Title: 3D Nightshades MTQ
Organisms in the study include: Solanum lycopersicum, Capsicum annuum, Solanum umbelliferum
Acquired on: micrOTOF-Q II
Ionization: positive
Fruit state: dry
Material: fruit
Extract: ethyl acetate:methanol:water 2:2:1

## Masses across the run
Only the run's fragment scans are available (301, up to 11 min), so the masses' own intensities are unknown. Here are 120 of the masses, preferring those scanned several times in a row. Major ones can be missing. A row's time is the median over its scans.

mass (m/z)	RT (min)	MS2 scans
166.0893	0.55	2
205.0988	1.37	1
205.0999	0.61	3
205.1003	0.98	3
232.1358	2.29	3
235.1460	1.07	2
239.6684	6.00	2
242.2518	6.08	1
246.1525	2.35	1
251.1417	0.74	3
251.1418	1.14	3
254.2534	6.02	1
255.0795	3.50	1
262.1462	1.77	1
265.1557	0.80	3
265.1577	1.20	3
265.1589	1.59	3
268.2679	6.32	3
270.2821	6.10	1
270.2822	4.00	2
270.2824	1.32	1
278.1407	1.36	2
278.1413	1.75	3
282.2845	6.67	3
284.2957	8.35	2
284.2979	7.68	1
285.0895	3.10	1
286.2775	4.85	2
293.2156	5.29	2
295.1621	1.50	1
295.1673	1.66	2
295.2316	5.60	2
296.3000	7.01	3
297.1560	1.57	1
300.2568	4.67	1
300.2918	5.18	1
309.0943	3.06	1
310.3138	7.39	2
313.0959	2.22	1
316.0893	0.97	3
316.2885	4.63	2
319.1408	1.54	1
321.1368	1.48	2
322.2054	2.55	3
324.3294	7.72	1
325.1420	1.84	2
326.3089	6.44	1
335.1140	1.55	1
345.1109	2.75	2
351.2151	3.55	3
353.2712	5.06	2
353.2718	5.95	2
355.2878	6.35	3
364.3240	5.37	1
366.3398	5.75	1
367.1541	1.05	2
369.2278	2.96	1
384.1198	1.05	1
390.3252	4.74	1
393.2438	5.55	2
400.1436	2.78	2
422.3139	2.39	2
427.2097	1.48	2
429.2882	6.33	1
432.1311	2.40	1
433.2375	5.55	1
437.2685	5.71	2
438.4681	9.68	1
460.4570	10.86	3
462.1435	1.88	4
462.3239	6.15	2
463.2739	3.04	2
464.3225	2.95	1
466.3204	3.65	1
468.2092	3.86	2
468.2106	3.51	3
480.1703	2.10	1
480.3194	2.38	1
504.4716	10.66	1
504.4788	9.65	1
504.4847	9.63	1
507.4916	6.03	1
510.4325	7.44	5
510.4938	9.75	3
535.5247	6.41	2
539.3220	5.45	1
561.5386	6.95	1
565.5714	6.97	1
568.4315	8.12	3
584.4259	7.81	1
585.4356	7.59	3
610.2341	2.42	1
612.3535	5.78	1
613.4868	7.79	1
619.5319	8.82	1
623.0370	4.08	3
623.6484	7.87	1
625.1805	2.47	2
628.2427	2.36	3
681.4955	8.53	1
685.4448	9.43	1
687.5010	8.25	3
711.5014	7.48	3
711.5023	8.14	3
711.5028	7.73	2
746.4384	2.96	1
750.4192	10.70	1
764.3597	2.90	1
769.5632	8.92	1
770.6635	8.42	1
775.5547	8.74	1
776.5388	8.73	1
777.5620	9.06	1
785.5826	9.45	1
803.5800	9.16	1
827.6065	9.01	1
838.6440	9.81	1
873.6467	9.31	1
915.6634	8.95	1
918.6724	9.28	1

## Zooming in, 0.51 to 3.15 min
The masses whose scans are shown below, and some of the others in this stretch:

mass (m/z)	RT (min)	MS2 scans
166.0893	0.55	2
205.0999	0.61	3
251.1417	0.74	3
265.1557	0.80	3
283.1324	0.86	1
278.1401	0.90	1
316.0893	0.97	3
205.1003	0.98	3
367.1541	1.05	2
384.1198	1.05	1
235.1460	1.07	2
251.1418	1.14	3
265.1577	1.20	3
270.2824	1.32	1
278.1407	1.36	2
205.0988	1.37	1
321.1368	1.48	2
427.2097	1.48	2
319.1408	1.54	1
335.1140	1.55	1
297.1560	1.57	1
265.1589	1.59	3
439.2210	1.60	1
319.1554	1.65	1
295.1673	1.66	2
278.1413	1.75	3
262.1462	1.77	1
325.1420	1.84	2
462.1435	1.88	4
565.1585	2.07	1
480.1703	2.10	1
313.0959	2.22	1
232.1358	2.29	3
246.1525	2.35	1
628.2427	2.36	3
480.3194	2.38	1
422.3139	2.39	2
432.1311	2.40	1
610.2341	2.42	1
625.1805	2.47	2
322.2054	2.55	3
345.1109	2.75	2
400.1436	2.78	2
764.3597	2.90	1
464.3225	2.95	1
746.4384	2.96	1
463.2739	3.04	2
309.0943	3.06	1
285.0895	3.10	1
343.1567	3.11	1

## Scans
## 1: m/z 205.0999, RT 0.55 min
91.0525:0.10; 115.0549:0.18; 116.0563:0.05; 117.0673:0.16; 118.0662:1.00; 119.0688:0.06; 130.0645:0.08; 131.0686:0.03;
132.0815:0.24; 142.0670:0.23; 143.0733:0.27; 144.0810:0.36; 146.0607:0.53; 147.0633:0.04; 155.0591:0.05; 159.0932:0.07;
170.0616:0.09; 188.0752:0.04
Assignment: [M+H]+ of C11H12N2O2, probably Tryptophan, NC(Cc1c[nH]c2ccccc12)C(=O)O. Class: Indoles and derivatives.
Fragment ions: 170.0616 C11H8NO+ loss of H2O + NH3 | 159.0932 C10H11N2+ tryptophan immonium | 155.0591 C10H7N2+ | 146.0607 C9H8NO+ loss of C2H5NO | 144.0810 C10H10N+ loss of CH3NO2 | 142.0670 C10H8N+ loss of CH5NO2 | 132.0815 C9H10N+ loss of C2H3NO2 | 130.0645 C9H8N+ indolylmethyl (quinolinium) | 118.0662 C8H8N+ loss of C3H5NO2 | 117.0673 C4H9N2O2+ loss of C7H4 | 115.0549 C9H7+ loss of C2H6N2O2 | 91.0525 C7H7+
Structure candidates for C11H12N2O2 [M+H]+, most likely first: Tryptophan, NC(Cc1c[nH]c2ccccc12)C(=O)O, p=0.71 | something else, p=0.29

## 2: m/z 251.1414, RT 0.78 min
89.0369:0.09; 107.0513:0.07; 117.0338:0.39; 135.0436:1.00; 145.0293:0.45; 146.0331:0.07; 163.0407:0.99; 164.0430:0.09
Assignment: [M+H]+ of C13H18N2O3, probably Caffeoyl putrescin, NCCCCNC(=O)C=Cc1ccc(O)c(O)c1. Class: Cinnamic acids and derivatives.
Fragment ions: 163.0407 C9H7O3+ caffeoyl acylium | 135.0436 C8H7O2+ | 117.0338 C8H5O+ | 89.0369 C7H5+
Structure candidates for C13H18N2O3 [M+H]+, most likely first: Caffeoyl putrescin, NCCCCNC(=O)C=Cc1ccc(O)c(O)c1, p=0.87 | something else, p=0.13

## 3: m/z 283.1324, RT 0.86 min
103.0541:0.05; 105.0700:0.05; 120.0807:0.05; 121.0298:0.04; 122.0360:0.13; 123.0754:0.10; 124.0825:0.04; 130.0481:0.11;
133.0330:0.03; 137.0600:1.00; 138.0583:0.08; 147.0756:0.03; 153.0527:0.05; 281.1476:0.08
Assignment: Best ion formula, uncertain: C18H19O3+.
Fragment ions: 137.0600 C8H9O2+ | 121.0298 C7H5O2+ | 105.0700 C8H9+ | 103.0541 C8H7+
Structure candidates for C18H18O3 [M+H]+, most likely first: 5-(4-hydroxy-3-methoxyphenyl)-1-phenylpent-1-en-3-one, COc1cc(CCC(=O)C=Cc2ccccc2)ccc1O, p=0.41 | something else, p=0.59

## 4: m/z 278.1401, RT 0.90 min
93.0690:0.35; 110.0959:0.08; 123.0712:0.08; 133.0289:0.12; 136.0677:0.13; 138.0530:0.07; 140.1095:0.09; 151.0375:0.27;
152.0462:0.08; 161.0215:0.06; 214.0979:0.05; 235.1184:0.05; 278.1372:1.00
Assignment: [M+H]+ of C15H19NO4; probably Convolidine, COc1cc(C(=O)OC2CC3CCC(C2)N3)ccc1O or a near isomer.
Fragment ions: 278.1372 C15H20NO4+ precursor | 161.0215 C9H5O3+ | 151.0375 C8H7O3+ | 133.0289 C8H5O2+ | 110.0959 C7H12N+ | 93.0690 C7H9+
Structure candidates for C15H19NO4 [M+H]+, most likely first: Convolidine, COc1cc(C(=O)OC2CC3CCC(C2)N3)ccc1O, p=0.44 | something else, p=0.56

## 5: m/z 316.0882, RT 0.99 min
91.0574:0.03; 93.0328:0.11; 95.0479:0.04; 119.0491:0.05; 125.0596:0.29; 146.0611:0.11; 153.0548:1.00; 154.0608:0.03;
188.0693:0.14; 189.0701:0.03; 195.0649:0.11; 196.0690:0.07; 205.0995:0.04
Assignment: Ion C13H18NO6S+, likely [M+H]+ of C13H17NO6S; structure open. Class: Carboxylic acids and derivatives. This scan alone may not settle the call.
Fragment ions: 195.0649 C10H11O4+ | 188.0693 C11H10NO2+ | 153.0548 C8H9O3+ | 146.0611 C9H8NO+ | 125.0596 C7H9O2+ | 119.0491 C8H7O+ | 93.0328 C6H5O+
Structure candidates for C13H17NO6S [M+H]+, most likely first: COc1cc(C(CC(=O)O)SCC(N)C(=O)O)ccc1O (in silico), p=0.17 | something else, p=0.83

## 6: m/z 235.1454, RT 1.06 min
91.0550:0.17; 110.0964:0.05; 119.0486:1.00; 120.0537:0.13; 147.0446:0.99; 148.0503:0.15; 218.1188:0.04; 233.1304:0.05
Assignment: Ion C13H19N2O2+, likely [M+H]+ of C13H18N2O2; structure open. This scan alone may not settle the call.
Fragment ions: 147.0446 C9H7O2+ loss of C4H12N2 | 119.0486 C8H7O+ | 110.0964 C7H12N+ | 91.0550 C7H7+

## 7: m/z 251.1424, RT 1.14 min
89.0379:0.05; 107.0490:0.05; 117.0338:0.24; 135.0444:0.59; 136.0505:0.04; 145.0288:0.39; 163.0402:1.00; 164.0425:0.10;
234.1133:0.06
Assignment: [M+H]+ of C13H18N2O3, probably Caffeoyl putrescin, NCCCCNC(=O)C=Cc1ccc(O)c(O)c1. Class: Cinnamic acids and derivatives.
Fragment ions: 234.1133 C13H16NO3+ loss of NH3 | 163.0402 C9H7O3+ caffeoyl acylium | 135.0444 C8H7O2+ | 117.0338 C8H5O+ | 107.0490 C7H7O+ | 89.0379 C7H5+
Structure candidates for C13H18N2O3 [M+H]+, most likely first: Caffeoyl putrescin, NCCCCNC(=O)C=Cc1ccc(O)c(O)c1, p=0.88 | something else, p=0.12

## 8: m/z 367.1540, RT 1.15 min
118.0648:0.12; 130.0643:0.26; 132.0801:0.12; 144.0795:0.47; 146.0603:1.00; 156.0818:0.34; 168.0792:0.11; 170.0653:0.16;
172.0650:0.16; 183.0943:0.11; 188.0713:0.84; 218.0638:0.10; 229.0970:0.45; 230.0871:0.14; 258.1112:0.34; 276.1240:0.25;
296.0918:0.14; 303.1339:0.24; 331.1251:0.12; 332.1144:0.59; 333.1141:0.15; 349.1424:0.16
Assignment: [M+H]+ of C17H22N2O7, probably 1-beta-D-Glucopyranosyl-L-tryptophan, NC(Cc1cn(C2OC(CO)C(O)C(O)C2O)c2ccccc12)C(=O)O. Class: Nucleoside and nucleotide analogues.
Fragment ions: 349.1424 C17H21N2O6+ loss of H2O | 332.1144 C17H18NO6+ loss of H2O + NH3 | 331.1251 C17H19N2O5+ loss of 2 H2O | 303.1339 C16H19N2O4+ loss of CH2O2 + H2O | 296.0918 C17H14NO4+ | 276.1240 C15H18NO4+ loss of C2H5NO3 | 258.1112 C15H16NO3+ | 229.0970 C13H13N2O2+ | 218.0638 C8H12NO6+ | 188.0713 C11H10NO2+ | 170.0653 C4H12NO6+ | 168.0792 C12H10N+ | 156.0818 C11H10N+ | 146.0603 C9H8NO+ | 144.0795 C10H10N+ | 132.0801 C9H10N+ | 130.0643 C9H8N+ indolylmethyl (quinolinium) | 118.0648 C8H8N+
Structure candidates for C17H22N2O7 [M+H]+, most likely first: 1-beta-D-Glucopyranosyl-L-tryptophan, NC(Cc1cn(C2OC(CO)C(O)C(O)C2O)c2ccccc12)C(=O)O, p=0.70 | Tryptophan 2-C-mannoside, NC(Cc1c(C2OC(CO)C(O)C(O)C2O)[nH]c2ccccc12)C(=O)O, p=0.09 | something else, p=0.21

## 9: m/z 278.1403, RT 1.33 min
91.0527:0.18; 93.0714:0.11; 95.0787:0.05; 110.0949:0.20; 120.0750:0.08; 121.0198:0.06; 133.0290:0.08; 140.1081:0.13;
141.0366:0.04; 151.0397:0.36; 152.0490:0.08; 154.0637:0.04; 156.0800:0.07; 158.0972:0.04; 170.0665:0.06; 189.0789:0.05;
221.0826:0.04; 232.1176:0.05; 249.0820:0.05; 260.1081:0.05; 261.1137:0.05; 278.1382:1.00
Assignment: Ion C15H20NO4+, likely [M+H]+ of C15H19NO4; structure open.
Fragment ions: 278.1382 C15H20NO4+ precursor | 261.1137 C15H17O4+ loss of NH3 | 221.0826 C12H13O4+ loss of C3H7N | 158.0972 C11H12N+ | 156.0800 C11H10N+ | 152.0490 C11H6N+ | 151.0397 C8H7O3+ | 140.1081 C8H14NO+ | 133.0290 C8H5O2+ | 110.0949 C7H12N+ | 93.0714 C7H9+ | 91.0527 C7H7+
Structure candidates for C15H19NO4 [M+H]+, most likely first: Convolidine, COc1cc(C(=O)OC2CC3CCC(C2)N3)ccc1O, p=0.37 | 4-(8-azabicyclo[3.2.1]octan-3-yloxy)-3-methoxybenzoic acid, COc1cc(C(=O)O)ccc1OC1CC2CCC(C1)N2, p=0.03 | something else, p=0.60

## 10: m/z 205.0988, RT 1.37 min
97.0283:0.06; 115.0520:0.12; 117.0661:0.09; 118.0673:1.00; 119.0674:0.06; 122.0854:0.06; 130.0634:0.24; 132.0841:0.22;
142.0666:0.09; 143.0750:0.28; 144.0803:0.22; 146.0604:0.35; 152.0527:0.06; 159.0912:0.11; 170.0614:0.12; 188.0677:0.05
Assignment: [M+H]+ of C11H12N2O2, probably Tryptophan, NC(Cc1c[nH]c2ccccc12)C(=O)O. Some main peaks are unassigned, so the spectrum may be mixed.

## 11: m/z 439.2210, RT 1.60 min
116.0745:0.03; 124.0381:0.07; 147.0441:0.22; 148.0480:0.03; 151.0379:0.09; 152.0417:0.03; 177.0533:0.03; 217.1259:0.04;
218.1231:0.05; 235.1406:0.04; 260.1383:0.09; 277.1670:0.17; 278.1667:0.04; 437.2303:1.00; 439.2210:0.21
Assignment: Best ion formula, uncertain: C20H31N4O7+. This scan alone may not settle the call. Some main peaks are unassigned, so the spectrum may be mixed.

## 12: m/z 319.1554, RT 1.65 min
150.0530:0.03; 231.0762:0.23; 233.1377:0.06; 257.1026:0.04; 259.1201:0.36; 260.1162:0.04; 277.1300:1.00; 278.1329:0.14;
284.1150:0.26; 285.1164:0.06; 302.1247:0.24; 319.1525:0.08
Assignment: Best ion formula, uncertain: C14H19N6O3+. This scan alone may not settle the call.
Fragment ions: 319.1525 C14H19N6O3+ precursor | 302.1247 C14H16N5O3+ loss of NH3 | 284.1150 C14H14N5O2+ loss of H2O + NH3 | 277.1300 C13H17N4O3+ loss of CH2N2 | 260.1162 C12H14N5O2+ loss of C2H5NO | 259.1201 C13H15N4O2+ loss of CH4N2O | 257.1026 C13H13N4O2+ loss of CH6N2O | 231.0762 C12H11N2O3+ loss of C2H8N4

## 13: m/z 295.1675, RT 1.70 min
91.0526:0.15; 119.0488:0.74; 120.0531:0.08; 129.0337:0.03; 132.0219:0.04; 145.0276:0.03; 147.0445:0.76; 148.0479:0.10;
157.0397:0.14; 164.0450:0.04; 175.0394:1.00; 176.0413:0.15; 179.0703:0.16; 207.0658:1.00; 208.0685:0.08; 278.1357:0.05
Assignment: The ion is C15H23N2O4+.
Fragment ions: 278.1357 C15H20NO4+ loss of NH3 | 207.0658 C11H11O4+ loss of C4H12N2 | 179.0703 C10H11O3+ | 157.0397 C9H5N2O+ | 147.0445 C9H7O2+ | 119.0488 C8H7O+ | 91.0526 C7H7+

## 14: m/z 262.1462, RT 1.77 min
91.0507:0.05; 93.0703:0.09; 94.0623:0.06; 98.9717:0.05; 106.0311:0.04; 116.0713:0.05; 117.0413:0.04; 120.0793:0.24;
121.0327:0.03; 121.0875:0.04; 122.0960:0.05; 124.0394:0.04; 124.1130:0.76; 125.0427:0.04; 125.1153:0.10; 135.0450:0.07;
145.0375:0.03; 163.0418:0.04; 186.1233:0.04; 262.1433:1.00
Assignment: [M+H]+ of C15H19NO3; best candidate, uncertain: Cochlearine, CN1C2CCC1CC(OC(=O)c1cccc(O)c1)C2.
Fragment ions: 262.1433 C15H20NO3+ precursor | 135.0450 C8H7O2+ | 124.1130 C8H14N+ | 124.0394 C6H6NO2+ | 122.0960 C8H12N+ | 121.0875 C5H13O3+ | 120.0793 C8H10N+ | 116.0713 C5H10NO2+ | 93.0703 C7H9+
Structure candidates for C15H19NO3 [M+H]+, most likely first: Cochlearine, CN1C2CCC1CC(OC(=O)c1cccc(O)c1)C2, p=0.70 | O-(4-Hydroxybenzoyl)tropine, CN1C2CCC1CC(OC(=O)c1ccc(O)cc1)C2, p=0.08 | something else, p=0.22

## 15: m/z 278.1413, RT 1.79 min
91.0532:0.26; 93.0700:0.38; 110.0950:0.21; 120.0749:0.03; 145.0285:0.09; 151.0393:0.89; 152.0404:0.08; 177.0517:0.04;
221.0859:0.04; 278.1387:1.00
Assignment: [M+H]+ of C15H19NO4; best candidate, uncertain: Convolidine, COc1cc(C(=O)OC2CC3CCC(C2)N3)ccc1O. Class: Benzene and substituted derivatives.
Fragment ions: 278.1387 C15H20NO4+ precursor | 151.0393 C8H7O3+ | 145.0285 C9H5O2+ | 110.0950 C7H12N+ | 93.0700 C7H9+ | 91.0532 C7H7+
Structure candidates for C15H19NO4 [M+H]+, most likely first: Convolidine, COc1cc(C(=O)OC2CC3CCC(C2)N3)ccc1O, p=0.58 | something else, p=0.42

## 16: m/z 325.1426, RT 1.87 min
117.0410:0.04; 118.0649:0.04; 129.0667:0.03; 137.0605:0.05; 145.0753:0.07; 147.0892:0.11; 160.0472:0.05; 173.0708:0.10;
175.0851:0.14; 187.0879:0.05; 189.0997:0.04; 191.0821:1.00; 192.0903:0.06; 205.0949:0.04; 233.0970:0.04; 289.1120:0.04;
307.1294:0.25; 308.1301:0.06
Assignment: Tentatively Quinoxalinedione + 2Methyl +, Cc1cc2[nH]c(=O)c(=O)n(CC(O)C(O)C(O)CO)c2cc1C or a related isomer (C15H20N2O6, [M+H]+).
Fragment ions: 307.1294 C15H19N2O5+ loss of H2O | 191.0821 C10H11N2O2+ | 187.0879 C11H11N2O+ | 175.0851 C10H11N2O+ | 173.0708 C10H9N2O+ | 145.0753 C9H9N2+ | 137.0605 C8H9O2+ | 118.0649 C8H8N+
Structure candidates for C15H20N2O6 [M+H]+, most likely first: Quinoxalinedione + 2Methyl +, Cc1cc2[nH]c(=O)c(=O)n(CC(O)C(O)C(O)CO)c2cc1C, p=0.47 | something else, p=0.53

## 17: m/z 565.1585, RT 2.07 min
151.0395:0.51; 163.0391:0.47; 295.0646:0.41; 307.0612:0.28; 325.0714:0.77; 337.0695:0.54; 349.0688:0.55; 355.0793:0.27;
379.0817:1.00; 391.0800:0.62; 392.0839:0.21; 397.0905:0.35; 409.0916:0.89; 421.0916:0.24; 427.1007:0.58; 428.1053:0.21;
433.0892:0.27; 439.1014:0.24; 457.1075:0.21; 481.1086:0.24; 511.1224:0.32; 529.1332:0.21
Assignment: The ion is C26H29O14+. Class: Flavonoids.
Fragment ions: 529.1332 C26H25O12+ loss of 2 H2O | 511.1224 C26H23O11+ loss of 3 H2O | 481.1086 C25H21O10+ | 439.1014 C23H19O9+ | 433.0892 C24H17O8+ | 427.1007 C22H19O9+ | 421.0916 C23H17O8+ | 397.0905 C21H17O8+ | 355.0793 C19H15O7+ | 337.0695 C19H13O6+ | 325.0714 C18H13O6+ | 307.0612 C18H11O5+ | 295.0646 C10H15O10+ | 163.0391 C9H7O3+ | 151.0395 C8H7O3+

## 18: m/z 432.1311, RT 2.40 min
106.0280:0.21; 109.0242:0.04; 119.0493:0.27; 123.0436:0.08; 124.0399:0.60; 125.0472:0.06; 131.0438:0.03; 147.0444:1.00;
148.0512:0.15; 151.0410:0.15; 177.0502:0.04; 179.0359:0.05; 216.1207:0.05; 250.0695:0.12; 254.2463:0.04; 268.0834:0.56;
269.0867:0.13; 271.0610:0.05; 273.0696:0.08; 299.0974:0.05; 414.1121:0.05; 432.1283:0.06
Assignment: Ion C21H22NO9+, likely [M+H]+ of C21H21NO9; structure open.
Fragment ions: 432.1283 C21H22NO9+ precursor | 271.0610 C15H11O5+ | 268.0834 C12H14NO6+ | 250.0695 C12H12NO5+ | 147.0444 C9H7O2+ | 124.0399 C6H6NO2+ | 123.0436 C7H7O2+ | 119.0493 C8H7O+ | 106.0280 C6H4NO+
Structure candidates for C21H21NO9 [M+H]+, most likely first: O=C(C=Cc1ccc(O)cc1)OC1OC(COC(=O)c2cccnc2)C(O)C(O)C1O (in silico), p=0.15 | O=C(C=Cc1ccc(O)cc1)OCC1OC(OC(=O)c2cccnc2)C(O)C(O)C1O (in silico), p=0.04 | something else, p=0.81

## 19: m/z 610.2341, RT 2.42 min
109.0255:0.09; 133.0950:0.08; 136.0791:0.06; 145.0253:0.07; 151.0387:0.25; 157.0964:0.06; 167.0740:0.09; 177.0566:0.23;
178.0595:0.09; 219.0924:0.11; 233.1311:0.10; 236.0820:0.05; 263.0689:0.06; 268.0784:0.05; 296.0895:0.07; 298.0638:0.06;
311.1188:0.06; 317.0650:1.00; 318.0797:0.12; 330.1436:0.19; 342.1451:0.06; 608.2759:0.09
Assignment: Best ion formula, uncertain: C32H36NO11+. This ion alone may not settle the call.
Fragment ions: 330.1436 C11H24NO10+ | 317.0650 C16H13O7+ | 263.0689 C17H11O3+ | 233.1311 C18H17+ | 151.0387 C8H7O3+

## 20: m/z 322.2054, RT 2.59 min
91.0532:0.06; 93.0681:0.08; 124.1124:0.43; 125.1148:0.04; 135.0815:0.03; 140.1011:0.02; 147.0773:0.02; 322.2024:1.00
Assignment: Best ion formula, uncertain: C19H24N5+.
Fragment ions: 322.2024 C19H24N5+ precursor | 124.1124 C8H14N+ | 93.0681 C7H9+ | 91.0532 C7H7+

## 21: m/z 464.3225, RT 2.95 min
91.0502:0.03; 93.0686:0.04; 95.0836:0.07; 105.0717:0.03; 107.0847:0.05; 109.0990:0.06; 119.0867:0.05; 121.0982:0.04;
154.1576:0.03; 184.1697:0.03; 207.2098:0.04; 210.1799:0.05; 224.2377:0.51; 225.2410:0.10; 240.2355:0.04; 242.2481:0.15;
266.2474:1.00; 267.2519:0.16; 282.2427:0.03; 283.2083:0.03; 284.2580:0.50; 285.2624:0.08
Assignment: Tentatively the lipid HexCer 17:0;O2 (C23H45NO8, [M+H]+).
Fragment ions: 284.2580 C17H34NO2+ | 266.2474 C17H32NO+ | 242.2481 C15H32NO+ | 224.2377 C15H30N+ | 119.0867 C9H11+ | 107.0847 C8H11+

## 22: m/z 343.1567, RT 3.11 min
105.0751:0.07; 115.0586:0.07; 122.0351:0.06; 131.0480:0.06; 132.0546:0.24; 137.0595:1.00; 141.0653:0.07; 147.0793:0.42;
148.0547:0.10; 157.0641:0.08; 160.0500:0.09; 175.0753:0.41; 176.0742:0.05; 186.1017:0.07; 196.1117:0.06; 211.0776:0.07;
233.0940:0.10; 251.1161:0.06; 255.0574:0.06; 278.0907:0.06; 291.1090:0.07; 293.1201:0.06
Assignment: Best ion formula, uncertain: C20H23O5+.
Fragment ions: 293.1201 C19H17O3+ | 233.0940 C17H13O+ | 211.0776 C14H11O2+ | 175.0753 C11H11O2+ | 157.0641 C11H9O+ | 147.0793 C10H11O+ | 137.0595 C8H9O2+ | 131.0480 C9H7O+

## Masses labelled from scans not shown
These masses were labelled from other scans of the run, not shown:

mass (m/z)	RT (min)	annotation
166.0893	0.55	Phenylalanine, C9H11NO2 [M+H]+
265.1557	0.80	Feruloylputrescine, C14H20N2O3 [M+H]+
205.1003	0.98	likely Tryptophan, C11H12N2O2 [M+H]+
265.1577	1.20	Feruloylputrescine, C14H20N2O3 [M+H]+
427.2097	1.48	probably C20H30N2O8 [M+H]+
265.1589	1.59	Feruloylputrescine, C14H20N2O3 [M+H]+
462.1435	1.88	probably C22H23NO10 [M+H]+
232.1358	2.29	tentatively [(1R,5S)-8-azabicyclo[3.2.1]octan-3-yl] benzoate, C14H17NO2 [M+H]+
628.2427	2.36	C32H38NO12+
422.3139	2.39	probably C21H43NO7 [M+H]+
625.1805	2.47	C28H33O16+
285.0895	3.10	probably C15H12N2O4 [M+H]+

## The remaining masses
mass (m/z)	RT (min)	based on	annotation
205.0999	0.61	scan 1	likely Tryptophan, C11H12N2O2 [M+H]+
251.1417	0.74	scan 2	likely Caffeoyl putrescin, C13H18N2O3 [M+H]+
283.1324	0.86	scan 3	tentatively C18H19O3+
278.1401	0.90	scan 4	likely Convolidine or an isomer, C15H19NO4 [M+H]+
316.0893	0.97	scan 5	probably C13H17NO6S [M+H]+
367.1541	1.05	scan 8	likely 1-beta-D-Glucopyranosyl-L-tryptophan, C17H22N2O7 [M+H]+
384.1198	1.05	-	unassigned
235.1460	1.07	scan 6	probably C13H18N2O2 [M+H]+
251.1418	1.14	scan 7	likely Caffeoyl putrescin, C13H18N2O3 [M+H]+
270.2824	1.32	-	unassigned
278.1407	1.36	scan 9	probably C15H19NO4 [M+H]+
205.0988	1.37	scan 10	likely Tryptophan, C11H12N2O2 [M+H]+ (the spectrum may be mixed)
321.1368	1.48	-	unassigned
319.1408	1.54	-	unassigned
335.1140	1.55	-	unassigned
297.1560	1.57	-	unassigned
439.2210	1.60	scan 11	tentatively C20H31N4O7+ (the spectrum may be mixed)
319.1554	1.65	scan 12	tentatively C14H19N6O3+
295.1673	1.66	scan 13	C15H23N2O4+
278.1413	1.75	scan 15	tentatively Convolidine, C15H19NO4 [M+H]+
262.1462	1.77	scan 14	tentatively Cochlearine, C15H19NO3 [M+H]+
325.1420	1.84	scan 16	tentatively Quinoxalinedione + 2Methyl + or an isomer, C15H20N2O6 [M+H]+
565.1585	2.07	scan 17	C26H29O14+
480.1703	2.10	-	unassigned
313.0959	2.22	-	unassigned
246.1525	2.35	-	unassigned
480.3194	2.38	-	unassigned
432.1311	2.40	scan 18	probably C21H21NO9 [M+H]+
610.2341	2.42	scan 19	tentatively C32H36NO11+
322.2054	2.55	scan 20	tentatively C19H24N5+
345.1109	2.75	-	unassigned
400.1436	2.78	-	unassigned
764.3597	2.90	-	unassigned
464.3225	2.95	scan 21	tentatively HexCer 17:0;O2, C23H45NO8 [M+H]+
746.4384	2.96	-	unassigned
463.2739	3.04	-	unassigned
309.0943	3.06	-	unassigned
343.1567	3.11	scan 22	tentatively C20H23O5+